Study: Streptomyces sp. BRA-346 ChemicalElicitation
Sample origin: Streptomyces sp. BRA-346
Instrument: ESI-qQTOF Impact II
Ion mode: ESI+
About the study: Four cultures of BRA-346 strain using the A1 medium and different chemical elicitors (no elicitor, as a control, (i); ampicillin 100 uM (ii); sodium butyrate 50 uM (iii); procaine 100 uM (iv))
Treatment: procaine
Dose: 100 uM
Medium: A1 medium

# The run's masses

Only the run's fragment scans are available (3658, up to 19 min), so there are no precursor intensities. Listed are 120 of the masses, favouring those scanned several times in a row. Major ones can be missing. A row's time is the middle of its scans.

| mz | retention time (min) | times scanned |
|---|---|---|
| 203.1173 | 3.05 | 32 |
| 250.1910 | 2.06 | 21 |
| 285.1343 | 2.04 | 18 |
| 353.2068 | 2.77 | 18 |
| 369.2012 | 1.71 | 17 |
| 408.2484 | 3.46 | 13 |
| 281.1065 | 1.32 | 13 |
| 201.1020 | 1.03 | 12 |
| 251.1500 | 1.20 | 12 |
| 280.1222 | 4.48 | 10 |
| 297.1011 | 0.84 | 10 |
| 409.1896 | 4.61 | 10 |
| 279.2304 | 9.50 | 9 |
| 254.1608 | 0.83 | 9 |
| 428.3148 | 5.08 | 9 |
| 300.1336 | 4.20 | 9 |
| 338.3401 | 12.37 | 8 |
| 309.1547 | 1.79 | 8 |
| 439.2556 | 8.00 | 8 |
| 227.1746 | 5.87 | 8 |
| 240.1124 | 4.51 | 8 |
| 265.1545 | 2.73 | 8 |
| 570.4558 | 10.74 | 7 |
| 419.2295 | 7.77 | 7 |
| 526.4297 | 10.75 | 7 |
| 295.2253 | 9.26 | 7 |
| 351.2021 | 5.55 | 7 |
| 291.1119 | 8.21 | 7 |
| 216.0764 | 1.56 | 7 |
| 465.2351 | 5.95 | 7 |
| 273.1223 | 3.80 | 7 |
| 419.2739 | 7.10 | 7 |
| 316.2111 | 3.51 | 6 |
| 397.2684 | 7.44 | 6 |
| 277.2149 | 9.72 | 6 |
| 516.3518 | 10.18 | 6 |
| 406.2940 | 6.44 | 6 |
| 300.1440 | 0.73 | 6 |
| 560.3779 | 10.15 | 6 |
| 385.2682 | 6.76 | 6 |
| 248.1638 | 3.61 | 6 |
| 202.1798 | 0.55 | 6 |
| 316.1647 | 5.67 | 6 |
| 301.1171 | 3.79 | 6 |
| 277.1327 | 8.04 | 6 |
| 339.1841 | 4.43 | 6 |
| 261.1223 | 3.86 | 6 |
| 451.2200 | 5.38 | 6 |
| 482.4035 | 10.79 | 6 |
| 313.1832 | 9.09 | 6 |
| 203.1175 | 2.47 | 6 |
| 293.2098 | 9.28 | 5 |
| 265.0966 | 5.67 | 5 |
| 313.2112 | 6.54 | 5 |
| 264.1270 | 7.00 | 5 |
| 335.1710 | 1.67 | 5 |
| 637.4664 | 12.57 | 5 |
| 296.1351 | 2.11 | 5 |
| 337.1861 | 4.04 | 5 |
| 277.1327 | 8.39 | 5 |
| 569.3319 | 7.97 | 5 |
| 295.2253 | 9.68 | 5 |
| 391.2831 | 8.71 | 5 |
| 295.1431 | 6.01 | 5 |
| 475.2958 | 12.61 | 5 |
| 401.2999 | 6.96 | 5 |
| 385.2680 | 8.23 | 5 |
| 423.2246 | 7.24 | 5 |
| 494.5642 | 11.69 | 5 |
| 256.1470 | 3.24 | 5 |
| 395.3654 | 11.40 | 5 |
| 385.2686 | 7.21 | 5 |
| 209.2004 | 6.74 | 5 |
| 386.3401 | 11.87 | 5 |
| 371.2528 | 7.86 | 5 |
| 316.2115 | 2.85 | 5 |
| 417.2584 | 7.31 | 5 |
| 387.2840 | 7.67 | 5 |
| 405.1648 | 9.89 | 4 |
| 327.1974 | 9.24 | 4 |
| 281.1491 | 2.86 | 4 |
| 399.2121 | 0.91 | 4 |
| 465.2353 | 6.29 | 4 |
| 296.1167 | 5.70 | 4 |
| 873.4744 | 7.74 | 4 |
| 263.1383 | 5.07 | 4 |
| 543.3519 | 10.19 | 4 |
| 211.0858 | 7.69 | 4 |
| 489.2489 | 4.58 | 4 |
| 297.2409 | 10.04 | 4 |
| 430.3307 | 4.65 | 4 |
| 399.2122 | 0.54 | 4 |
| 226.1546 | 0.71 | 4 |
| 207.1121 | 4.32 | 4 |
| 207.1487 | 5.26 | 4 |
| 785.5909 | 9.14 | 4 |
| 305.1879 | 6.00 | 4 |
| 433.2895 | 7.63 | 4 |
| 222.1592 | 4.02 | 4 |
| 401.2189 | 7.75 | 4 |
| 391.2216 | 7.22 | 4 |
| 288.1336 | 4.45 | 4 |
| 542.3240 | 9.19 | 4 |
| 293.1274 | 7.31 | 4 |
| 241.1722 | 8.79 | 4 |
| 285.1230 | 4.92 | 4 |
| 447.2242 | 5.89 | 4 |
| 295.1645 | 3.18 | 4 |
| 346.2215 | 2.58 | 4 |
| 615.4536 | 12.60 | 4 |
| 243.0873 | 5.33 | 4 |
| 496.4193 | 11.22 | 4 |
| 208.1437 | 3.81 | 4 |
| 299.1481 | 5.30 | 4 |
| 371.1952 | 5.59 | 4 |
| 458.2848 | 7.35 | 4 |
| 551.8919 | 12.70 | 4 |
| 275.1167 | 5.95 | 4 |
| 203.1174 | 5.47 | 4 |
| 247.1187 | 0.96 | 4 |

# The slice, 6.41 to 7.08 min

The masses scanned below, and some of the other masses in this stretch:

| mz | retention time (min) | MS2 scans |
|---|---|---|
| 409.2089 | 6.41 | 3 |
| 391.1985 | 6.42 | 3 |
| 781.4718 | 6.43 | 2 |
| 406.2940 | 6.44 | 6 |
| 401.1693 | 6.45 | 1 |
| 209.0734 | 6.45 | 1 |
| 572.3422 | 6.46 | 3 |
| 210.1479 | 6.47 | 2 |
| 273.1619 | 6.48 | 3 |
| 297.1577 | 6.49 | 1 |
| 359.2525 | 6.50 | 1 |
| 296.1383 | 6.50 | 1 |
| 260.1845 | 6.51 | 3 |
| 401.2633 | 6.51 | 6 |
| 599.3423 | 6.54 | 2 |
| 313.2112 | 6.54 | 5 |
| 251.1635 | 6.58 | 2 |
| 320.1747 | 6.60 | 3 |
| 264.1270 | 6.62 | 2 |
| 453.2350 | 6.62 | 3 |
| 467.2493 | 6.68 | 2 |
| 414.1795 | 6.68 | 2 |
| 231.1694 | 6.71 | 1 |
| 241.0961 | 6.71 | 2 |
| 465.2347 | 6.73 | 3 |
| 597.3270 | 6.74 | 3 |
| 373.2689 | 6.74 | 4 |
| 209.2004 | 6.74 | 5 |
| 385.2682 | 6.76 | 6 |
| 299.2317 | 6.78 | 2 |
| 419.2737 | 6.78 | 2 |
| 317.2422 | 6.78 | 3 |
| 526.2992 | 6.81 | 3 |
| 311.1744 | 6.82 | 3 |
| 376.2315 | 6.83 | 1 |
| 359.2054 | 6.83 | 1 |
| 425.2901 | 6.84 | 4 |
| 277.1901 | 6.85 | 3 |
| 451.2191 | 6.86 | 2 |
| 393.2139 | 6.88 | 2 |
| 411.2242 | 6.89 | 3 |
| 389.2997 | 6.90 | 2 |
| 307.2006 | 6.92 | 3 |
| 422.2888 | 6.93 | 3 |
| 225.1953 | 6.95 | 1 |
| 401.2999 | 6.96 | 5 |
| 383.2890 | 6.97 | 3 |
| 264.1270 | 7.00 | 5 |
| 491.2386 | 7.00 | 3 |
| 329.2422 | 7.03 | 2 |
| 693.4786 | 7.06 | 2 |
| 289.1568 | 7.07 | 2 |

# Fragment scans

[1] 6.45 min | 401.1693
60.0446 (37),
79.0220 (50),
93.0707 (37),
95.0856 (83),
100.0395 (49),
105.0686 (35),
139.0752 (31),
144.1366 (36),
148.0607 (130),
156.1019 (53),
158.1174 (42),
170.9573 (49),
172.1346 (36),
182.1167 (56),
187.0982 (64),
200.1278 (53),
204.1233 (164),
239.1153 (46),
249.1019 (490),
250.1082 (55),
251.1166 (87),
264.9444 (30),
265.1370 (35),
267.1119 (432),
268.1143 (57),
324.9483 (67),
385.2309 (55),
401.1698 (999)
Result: Formula candidates: C21H25N2O6+, score 0.48. Fragments with one fitting formula: 156.1019 C8H14NO2+, 100.0395 C4H6NO2+, 95.0856 C7H11+, 93.0707 C7H9+, 60.0446 C2H6NO+.

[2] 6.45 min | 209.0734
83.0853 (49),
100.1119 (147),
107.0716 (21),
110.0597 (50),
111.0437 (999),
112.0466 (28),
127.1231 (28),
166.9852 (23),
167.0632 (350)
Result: Neutral losses: C2H2O to 167.0632.

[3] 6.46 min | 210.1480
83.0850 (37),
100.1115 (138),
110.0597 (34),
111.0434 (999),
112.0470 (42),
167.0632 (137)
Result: Ion C12H20NO2+, likely [M+H]+ of C12H19NO2; structure open. Estimated probability 0.95.
Peaks:
  100.1115 C6H14N+
  111.0434 C6H7O2+ (loss of C6H13N)
Chance of each structure for C12H19NO2 [M+H]+:
  [5-[(cyclohexylamino)methyl]furan-2-yl]methanol, OCc1ccc(CNC2CCCCC2)o1 0.38
  not listed 0.62

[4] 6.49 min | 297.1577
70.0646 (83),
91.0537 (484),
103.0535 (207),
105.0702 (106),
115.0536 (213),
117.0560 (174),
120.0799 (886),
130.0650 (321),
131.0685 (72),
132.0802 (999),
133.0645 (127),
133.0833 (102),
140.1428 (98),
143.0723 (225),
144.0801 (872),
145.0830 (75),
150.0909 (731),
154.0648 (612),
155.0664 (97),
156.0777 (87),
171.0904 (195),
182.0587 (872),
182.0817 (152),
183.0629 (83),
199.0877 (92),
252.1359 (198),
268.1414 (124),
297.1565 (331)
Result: Ion C18H21N2O2+, likely [M+H]+ of C18H20N2O2; structure open. Estimated probability 0.96.
Peaks:
  70.0646 C4H8N+
  91.0537 C7H7+
  103.0535 C8H7+
  105.0702 C8H9+
  115.0536 C9H7+
  117.0560 C8H7N+•
  120.0799 C8H10N+
  130.0650 C9H8N+
  132.0802 C9H10N+
  133.0645 C9H9O+
  143.0723 C10H9N+•
  144.0801 C10H10N+
  150.0909 C9H12NO+
  154.0648 C11H8N+
  171.0904 C11H11N2+
  182.0587 C12H8NO+
  252.1359 C17H18NO+ (loss of CH3NO)
  297.1565 C18H21N2O2+ (precursor)

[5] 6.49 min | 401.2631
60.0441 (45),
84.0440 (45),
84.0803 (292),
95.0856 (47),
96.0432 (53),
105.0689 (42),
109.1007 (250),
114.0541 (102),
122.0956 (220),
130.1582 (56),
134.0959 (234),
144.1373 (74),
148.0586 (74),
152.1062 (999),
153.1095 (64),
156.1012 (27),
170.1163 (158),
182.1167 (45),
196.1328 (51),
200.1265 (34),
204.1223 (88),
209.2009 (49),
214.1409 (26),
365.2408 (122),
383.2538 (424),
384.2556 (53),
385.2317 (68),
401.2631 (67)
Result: Ion C20H37N2O6+, likely [M+H]+ of C20H36N2O6; structure open. Estimated probability 0.94. Class: Carboxylic acids and derivatives.
Peaks:
  60.0441 C2H6NO+
  84.0440 C4H6NO+
  84.0803 C5H10N+
  95.0856 C7H11+
  96.0432 C5H6NO+
  105.0689 C8H9+
  109.1007 C8H13+
  114.0541 C5H8NO2+
  122.0956 C8H12N+
  130.1582 C8H20N+
  134.0959 C9H12N+
  144.1373 C8H18NO+
  152.1062 C9H14NO+
  170.1163 C9H16NO2+
  182.1167 C10H16NO2+
  196.1328 C11H18NO2+
  204.1223 C9H18NO4+
  209.2009 C13H25N2+
  365.2408 C20H33N2O4+ (loss of 2 H2O)
  383.2538 C20H35N2O5+ (loss of H2O)
  385.2317 C19H33N2O6+ (loss of CH4)
  401.2631 C20H37N2O6+ (precursor)
Chance of each structure for C20H36N2O6 [M+H]+:
  C=C(C)CC(NC(=O)C(CO)NC(=O)CCCCC(C)C)C(O)C1(CO)CO1 (in silico) 0.19
  not listed 0.81

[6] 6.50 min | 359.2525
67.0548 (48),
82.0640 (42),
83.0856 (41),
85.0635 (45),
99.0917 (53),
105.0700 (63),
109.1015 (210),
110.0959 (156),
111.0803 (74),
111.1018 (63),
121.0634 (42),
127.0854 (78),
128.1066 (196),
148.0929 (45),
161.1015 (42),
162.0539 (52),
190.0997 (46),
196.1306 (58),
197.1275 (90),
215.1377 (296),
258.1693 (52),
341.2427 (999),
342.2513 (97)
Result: Ion C18H35N2O5+, likely [M+H]+ of C18H34N2O5; structure open. Estimated probability 0.79.
Peaks:
  67.0548 C5H7+
  82.0640 C5H8N+
  83.0856 C6H11+
  85.0635 C5H9O+
  99.0917 C5H11N2+
  105.0700 C8H9+
  109.1015 C8H13+
  110.0959 C7H12N+
  111.0803 C7H11O+
  121.0634 C8H9O+
  127.0854 C6H11N2O+
  128.1066 C7H14NO+
  162.0539 C9H8NO2+
  197.1275 C10H17N2O2+
  215.1377 C10H19N2O3+
  258.1693 C13H24NO4+
  341.2427 C18H33N2O4+ (loss of H2O)

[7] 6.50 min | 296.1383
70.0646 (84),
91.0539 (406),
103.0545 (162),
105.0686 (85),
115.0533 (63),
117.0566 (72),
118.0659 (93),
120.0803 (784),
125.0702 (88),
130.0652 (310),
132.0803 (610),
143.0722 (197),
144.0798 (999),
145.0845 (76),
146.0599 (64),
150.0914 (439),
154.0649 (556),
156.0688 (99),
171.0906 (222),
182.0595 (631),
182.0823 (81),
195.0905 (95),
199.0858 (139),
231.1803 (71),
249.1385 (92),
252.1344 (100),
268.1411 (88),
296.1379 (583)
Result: Ion C17H18N3O2+, likely [M+H]+ of C17H17N3O2; structure open. Estimated probability 0.91.
Peaks:
  70.0646 C4H8N+
  91.0539 C7H7+
  103.0545 C8H7+
  105.0686 C8H9+
  115.0533 C9H7+
  118.0659 C8H8N+
  120.0803 C8H10N+
  125.0702 C6H9N2O+
  130.0652 C9H8N+
  132.0803 C9H10N+
  143.0722 C10H9N+•
  144.0798 C10H10N+
  146.0599 C9H8NO+
  150.0914 C9H12NO+
  154.0649 C11H8N+
  171.0906 C11H11N2+
  182.0595 C12H8NO+
  195.0905 C13H11N2+
  199.0858 C12H11N2O+ (loss of C5H7NO)
  296.1379 C17H18N3O2+ (precursor)
Chance of each structure for C17H17N3O2 [M+H]+:
  O=C1C2Cc3c([nH]c4ccccc34)CN2C(=O)C2CCCN12 0.45
  C=CCN1CC(=O)N2Cc3[nH]c4ccccc4c3CC2C1=O 0.13
  O=C1C2Cc3c([nH]c4ccccc34)CN2C(=O)CN1C1CC1 0.09
  Cc1[nH]c2ccccc2c1C=C1NC(=O)C2CCCN2C1=O 0.04
  not listed 0.29

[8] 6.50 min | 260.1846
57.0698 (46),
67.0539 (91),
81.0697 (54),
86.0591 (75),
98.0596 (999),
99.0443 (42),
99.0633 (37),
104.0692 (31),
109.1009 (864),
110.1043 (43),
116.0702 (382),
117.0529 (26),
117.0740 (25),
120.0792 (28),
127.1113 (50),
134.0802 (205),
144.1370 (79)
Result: Composition C13H26NO4+; not identified further. Estimated probability 1.00. Class: Fatty Acyls.
Peaks:
  57.0698 C4H9+
  67.0539 C5H7+
  81.0697 C6H9+
  86.0591 C4H8NO+
  98.0596 C5H8NO+
  99.0443 C5H7O2+
  109.1009 C8H13+
  116.0702 C5H10NO2+
  127.1113 C8H15O+
  134.0802 C5H12NO3+
  144.1370 C8H18NO+

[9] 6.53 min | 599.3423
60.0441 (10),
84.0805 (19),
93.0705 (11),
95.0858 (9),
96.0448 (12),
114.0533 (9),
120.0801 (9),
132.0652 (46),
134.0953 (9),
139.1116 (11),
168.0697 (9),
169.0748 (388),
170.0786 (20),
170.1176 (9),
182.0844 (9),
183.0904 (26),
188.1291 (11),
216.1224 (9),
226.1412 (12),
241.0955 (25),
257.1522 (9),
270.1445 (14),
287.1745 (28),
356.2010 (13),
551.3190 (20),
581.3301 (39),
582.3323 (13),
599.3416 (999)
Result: Formula candidates: C35H48N2NaO5+, score 0.17; C32H47N4O7+, score 0.16. Fragments with one fitting formula: 132.0652 C5H10NO3+.

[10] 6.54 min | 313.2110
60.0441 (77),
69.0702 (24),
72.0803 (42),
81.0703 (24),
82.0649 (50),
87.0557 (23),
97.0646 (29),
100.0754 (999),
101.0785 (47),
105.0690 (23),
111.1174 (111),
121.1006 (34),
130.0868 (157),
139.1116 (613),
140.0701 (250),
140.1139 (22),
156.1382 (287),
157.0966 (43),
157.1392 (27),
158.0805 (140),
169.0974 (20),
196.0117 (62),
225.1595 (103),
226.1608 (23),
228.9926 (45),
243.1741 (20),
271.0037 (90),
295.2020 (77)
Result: Composition C16H29N2O4+; not identified further. Estimated probability 0.99.
Peaks:
  60.0441 C2H6NO+
  72.0803 C4H10N+
  82.0649 C5H8N+
  100.0754 C5H10NO+
  111.1174 C8H15+
  130.0868 C6H12NO2+
  139.1116 C9H15O+
  140.0701 C7H10NO2+
  156.1382 C9H18NO+
  157.0966 C7H13N2O2+
  158.0805 C7H12NO3+
  225.1595 C12H21N2O2+ (loss of C4H8O2)
  295.2020 C16H27N2O3+ (loss of H2O)

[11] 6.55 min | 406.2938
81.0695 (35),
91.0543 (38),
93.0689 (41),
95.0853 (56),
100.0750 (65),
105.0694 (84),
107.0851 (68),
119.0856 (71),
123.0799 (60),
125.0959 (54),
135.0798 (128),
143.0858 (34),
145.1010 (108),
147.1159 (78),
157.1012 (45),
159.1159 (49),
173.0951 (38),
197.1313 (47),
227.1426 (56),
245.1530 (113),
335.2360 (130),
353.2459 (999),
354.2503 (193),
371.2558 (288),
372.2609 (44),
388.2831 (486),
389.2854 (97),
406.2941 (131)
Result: Composition C24H40NO4+; not identified further. Estimated probability 1.00. Class: Steroids and steroid derivatives.
Peaks:
  93.0689 C7H9+
  95.0853 C7H11+
  100.0750 C5H10NO+
  105.0694 C8H9+
  107.0851 C8H11+
  119.0856 C9H11+
  123.0799 C8H11O+
  125.0959 C8H13O+
  135.0798 C9H11O+
  145.1010 C11H13+
  147.1159 C11H15+
  157.1012 C12H13+
  159.1159 C12H15+
  197.1313 C15H17+
  245.1530 C16H21O2+
  335.2360 C24H31O+
  353.2459 C24H33O2+ (loss of 2 H2O + NH3)
  371.2558 C24H35O3+ (loss of H2O + NH3)
  388.2831 C24H38NO3+ (loss of H2O)
  406.2941 C24H40NO4+ (precursor)

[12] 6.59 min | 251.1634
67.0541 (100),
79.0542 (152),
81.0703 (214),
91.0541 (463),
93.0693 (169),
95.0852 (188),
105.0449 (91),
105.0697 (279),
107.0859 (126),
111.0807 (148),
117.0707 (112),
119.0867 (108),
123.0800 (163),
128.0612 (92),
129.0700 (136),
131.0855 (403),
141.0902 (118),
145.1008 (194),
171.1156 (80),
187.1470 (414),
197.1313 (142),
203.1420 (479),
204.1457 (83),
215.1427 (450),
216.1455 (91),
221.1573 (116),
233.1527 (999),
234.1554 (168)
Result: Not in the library, but it fragments like parthenolide (C=C1C(=O)OC2C1CCC(C)=CCCC1(C)OC21) offset by +2.0157 = +H2. (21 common, 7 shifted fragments) That gives C15H22O3 ([M+H]+). The scaffold is a hypothesis.
Peaks:
  67.0541 C5H7+
  79.0542 C6H7+
  81.0703 C6H9+
  91.0541 C7H7+
  93.0693 C7H9+
  95.0852 C7H11+
  105.0697 C8H9+
  107.0859 C8H11+
  111.0807 C7H11O+
  117.0707 C9H9+
  123.0800 C8H11O+
  129.0700 C10H9+
  131.0855 C10H11+
  145.1008 C11H13+
  171.1156 C13H15+
  187.1470 C14H19+ (loss of CH2O2 + H2O)
  197.1313 C15H17+ (loss of 3 H2O)
  203.1420 C14H19O+ (loss of CH4O2)
  215.1427 C15H19O+ (loss of 2 H2O)
  233.1527 C15H21O2+ (loss of H2O)

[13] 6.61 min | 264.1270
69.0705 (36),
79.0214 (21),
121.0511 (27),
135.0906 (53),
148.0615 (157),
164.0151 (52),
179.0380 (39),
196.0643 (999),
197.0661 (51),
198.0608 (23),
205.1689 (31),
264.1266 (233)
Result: Ion C12H18N5S+, likely [M+H]+ of C12H17N5S; structure open. Estimated probability 0.98. Class: Imidazopyrimidines.
Peaks:
  135.0906 C8H11N2+
  148.0615 C6H6N5+
  196.0643 C7H10N5S+ (loss of C5H8)
  264.1266 C12H18N5S+ (precursor)
Chance of each structure for C12H17N5S [M+H]+:
  CSc1nc(NCC=C(C)C)c2ncn(C)c2n1 0.48
  CSc1nc(NCC=C(C)C)c2c(ncn2C)n1 0.05
  CSc1nc(NCC=C(C)C)c2n[nH]c(C)c2n1 0.03
  CSc1nc(NCC=C(C)C)c2[nH]c(C)nc2n1 (in silico) 0.03
  not listed 0.41

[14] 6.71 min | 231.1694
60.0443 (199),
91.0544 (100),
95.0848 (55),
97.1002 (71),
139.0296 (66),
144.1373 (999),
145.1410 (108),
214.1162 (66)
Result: Ion formula probably C11H23N2O3+. Estimated probability 0.71.
Peaks:
  60.0443 C2H6NO+
  91.0544 C7H7+
  95.0848 C7H11+
  97.1002 C7H13+
  144.1373 C8H18NO+ (loss of C3H5NO2)
Chance of each structure for C11H22N2O3 [M+H]+:
  CN(CCC1CCOCC1)C(=O)C(N)CO 0.11
  CC1(C)C(O)C(C)(C)C1NC(=O)C(N)CO 0.06
  not listed 0.83

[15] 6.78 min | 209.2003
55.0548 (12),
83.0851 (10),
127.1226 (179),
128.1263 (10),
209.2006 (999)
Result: Ion C13H25N2+, likely [M+H]+ of C13H24N2; structure open. Estimated probability 0.84.
Peaks:
  55.0548 C4H7+
  83.0851 C6H11+
  127.1226 C7H15N2+ (loss of C6H10)
  209.2006 C13H25N2+ (precursor)

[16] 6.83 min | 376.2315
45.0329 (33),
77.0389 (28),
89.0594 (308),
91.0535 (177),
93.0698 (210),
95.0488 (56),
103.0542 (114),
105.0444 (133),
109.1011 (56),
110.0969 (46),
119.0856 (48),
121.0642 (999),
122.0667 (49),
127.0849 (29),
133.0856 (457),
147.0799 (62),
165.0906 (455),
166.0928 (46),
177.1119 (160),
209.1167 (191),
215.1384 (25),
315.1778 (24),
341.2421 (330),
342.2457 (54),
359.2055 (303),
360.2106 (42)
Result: [M+NH4]+ of C18H30O7, probably OCCOCCOCCOCCOCCOCCOc1ccccc1. Estimated probability 0.75. Class: Phenol ethers.
Peaks:
  89.0594 C4H9O2+ (piece *CCOCCO)
  91.0535 C7H7+
  93.0698 C7H9+
  95.0488 C6H7O+ (piece *Oc1ccccc1)
  103.0542 C8H7+
  109.1011 C8H13+
  119.0856 C9H11+
  121.0642 C8H9O+ (piece *CCOc1ccccc1)
  133.0856 C6H13O3+ (piece *CCOCCOCCO)
  147.0799 C10H11O+
  165.0906 C10H13O2+ (piece *CCOCCOc1ccccc1)
  177.1119 C8H17O4+ (piece *CCOCCOCCOCCO)
  359.2055 C18H31O7+ (loss of NH3)
Chance of each structure for C18H30O7 [M+NH4]+:
  OCCOCCOCCOCCOCCOCCOc1ccccc1 0.75
  not listed 0.25

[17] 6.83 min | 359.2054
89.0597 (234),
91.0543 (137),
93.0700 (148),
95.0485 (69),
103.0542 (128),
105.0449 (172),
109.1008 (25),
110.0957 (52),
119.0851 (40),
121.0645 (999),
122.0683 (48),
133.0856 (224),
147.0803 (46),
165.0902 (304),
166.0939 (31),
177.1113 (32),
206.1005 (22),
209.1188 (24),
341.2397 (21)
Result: Appears at about the same time as scan 16, and together they fit one molecule, C18H30O7, as [M+NH4]+ there and [M+H]+ here. [M+H]+ of C18H30O7; best candidate, uncertain: OCCOCCOCCOCCOCCOCCOc1ccccc1. Estimated probability 0.65. Class: Phenol ethers.
Peaks:
  89.0597 C4H9O2+
  91.0543 C7H7+
  93.0700 C7H9+
  95.0485 C6H7O+
  103.0542 C8H7+
  121.0645 C8H9O+
  133.0856 C6H13O3+
  147.0803 C10H11O+
  165.0902 C10H13O2+
Chance of each structure for C18H30O7 [M+H]+:
  OCCOCCOCCOCCOCCOCCOc1ccccc1 0.65
  not listed 0.35

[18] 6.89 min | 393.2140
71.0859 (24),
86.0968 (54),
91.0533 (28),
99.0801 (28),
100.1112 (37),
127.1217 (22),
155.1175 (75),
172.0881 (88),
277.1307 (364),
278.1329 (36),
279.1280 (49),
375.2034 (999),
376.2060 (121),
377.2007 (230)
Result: Formula candidates: C24H29N2O3+, score 0.36. Neutral losses: H2O to 375.2034. Fragments with one fitting formula: 86.0968 C5H12N+.

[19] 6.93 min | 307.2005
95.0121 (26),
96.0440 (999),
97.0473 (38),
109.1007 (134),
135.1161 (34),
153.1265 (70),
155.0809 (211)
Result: Ion formula probably C17H27N2O3+. Estimated probability 0.57.
Peaks:
  96.0440 C5H6NO+
  109.1007 C8H13+
  153.1265 C10H17O+
  155.0809 C7H11N2O2+

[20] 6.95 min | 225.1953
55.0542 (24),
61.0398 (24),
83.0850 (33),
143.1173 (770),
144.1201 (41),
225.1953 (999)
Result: Ion C13H25N2O+, likely [M+H]+ of C13H24N2O; structure open. Estimated probability 0.90.
Peaks:
  83.0850 C6H11+
  143.1173 C7H15N2O+ (loss of C6H10)
  225.1953 C13H25N2O+ (precursor)
Chance of each structure for C13H24N2O [M+H]+:
  Dicyclohexylurea, O=C(NC1CCCCC1)NC1CCCCC1 0.13
  not listed 0.87

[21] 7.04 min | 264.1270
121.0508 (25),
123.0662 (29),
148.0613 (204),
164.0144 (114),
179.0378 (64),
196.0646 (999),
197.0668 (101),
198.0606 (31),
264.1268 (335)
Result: Ion C12H18N5S+, likely [M+H]+ of C12H17N5S; structure open. Estimated probability 0.99. Class: Imidazopyrimidines.
Peaks:
  148.0613 C6H6N5+
  164.0144 C6H4N4S+•
  179.0378 C7H7N4S+ (loss of C5H11N)
  196.0646 C7H10N5S+ (loss of C5H8)
  264.1268 C12H18N5S+ (precursor)
Chance of each structure for C12H17N5S [M+H]+:
  CSc1nc(NCC=C(C)C)c2ncn(C)c2n1 0.48
  CSc1nc(NCC=C(C)C)c2c(ncn2C)n1 0.05
  CSc1nc(NCC=C(C)C)c2n[nH]c(C)c2n1 0.03
  CSc1nc(NCC=C(C)C)c2[nH]c(C)nc2n1 (in silico) 0.03
  not listed 0.41

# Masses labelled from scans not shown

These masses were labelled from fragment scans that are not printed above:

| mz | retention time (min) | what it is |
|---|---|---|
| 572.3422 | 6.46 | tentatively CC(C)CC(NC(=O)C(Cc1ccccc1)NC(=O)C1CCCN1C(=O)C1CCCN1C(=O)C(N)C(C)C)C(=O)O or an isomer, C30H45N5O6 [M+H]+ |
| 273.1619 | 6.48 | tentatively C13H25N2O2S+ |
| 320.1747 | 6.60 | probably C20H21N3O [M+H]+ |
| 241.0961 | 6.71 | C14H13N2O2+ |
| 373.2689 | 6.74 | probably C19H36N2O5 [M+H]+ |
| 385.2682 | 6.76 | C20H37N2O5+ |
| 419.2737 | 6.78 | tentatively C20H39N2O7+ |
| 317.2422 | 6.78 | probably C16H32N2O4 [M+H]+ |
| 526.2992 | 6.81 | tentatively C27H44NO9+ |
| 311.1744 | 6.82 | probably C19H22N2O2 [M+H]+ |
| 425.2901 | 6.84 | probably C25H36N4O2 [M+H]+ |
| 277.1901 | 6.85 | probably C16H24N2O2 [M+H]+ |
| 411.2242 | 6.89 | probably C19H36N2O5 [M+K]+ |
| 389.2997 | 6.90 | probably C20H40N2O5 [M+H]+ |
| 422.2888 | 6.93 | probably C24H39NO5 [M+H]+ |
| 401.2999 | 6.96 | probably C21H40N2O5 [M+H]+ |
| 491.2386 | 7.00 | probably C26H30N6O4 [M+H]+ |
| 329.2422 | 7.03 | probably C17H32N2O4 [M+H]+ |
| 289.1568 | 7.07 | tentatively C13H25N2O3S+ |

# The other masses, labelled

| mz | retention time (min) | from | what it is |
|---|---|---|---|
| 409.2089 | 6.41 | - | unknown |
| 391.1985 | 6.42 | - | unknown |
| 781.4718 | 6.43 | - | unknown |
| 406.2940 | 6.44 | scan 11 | C24H40NO4+ |
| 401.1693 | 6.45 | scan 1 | unknown |
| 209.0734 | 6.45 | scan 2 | unknown |
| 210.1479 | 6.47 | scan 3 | probably C12H19NO2 [M+H]+ |
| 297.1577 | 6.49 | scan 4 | probably C18H20N2O2 [M+H]+ |
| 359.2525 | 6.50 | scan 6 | probably C18H34N2O5 [M+H]+ |
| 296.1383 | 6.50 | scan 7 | probably C17H17N3O2 [M+H]+ |
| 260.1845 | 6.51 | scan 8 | C13H26NO4+ |
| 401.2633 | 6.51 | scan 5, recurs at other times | probably C20H36N2O6 [M+H]+ (perhaps background, or a peak's tail) |
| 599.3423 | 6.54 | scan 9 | unknown |
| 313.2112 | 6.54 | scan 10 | C16H29N2O4+ |
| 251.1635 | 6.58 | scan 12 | probably C15H22O3 [M+H]+ |
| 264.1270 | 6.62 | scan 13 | probably C12H17N5S [M+H]+ |
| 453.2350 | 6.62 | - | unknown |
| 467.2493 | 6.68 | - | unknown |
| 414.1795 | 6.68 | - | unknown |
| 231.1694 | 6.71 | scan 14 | tentatively C11H23N2O3+ |
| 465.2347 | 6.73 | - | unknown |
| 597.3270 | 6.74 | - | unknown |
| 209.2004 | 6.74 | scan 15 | probably C13H24N2 [M+H]+ |
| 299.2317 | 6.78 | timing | probably [M+H-H2O]+ of the molecule that gives 317.2422 (C16H32N2O4) |
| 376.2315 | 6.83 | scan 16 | likely OCCOCCOCCOCCOCCOCCOc1ccccc1, C18H30O7 [M+NH4]+, usually a lab contaminant |
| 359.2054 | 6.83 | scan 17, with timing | probably [M+H]+ of the molecule that gives 376.2315 (likely OCCOCCOCCOCCOCCOCCOc1ccccc1), usually a lab contaminant |
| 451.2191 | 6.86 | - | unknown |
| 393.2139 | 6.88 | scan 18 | unknown |
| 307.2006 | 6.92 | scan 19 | tentatively C17H27N2O3+ |
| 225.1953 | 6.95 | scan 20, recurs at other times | probably C13H24N2O [M+H]+ (perhaps background, or a peak's tail) |
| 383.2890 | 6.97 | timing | probably [M+H-H2O]+ of the molecule that gives 401.2999 (C21H40N2O5) |
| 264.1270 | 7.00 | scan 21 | probably C12H17N5S [M+H]+ |
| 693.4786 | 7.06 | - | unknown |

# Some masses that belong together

- At 6.78 min, 2 masses probably come from one molecule, C16H32N2O4: 317.2422 [M+H]+ and 299.2317 [M+H-H2O]+.
- At 6.83 min, 2 masses probably come from one molecule, likely OCCOCCOCCOCCOCCOCCOc1ccccc1 (C18H30O7), usually a lab contaminant: 376.2315 [M+NH4]+ and 359.2054 [M+H]+.
- At 6.96 min, 2 masses probably come from one molecule, C21H40N2O5: 401.2999 [M+H]+ and 383.2890 [M+H-H2O]+.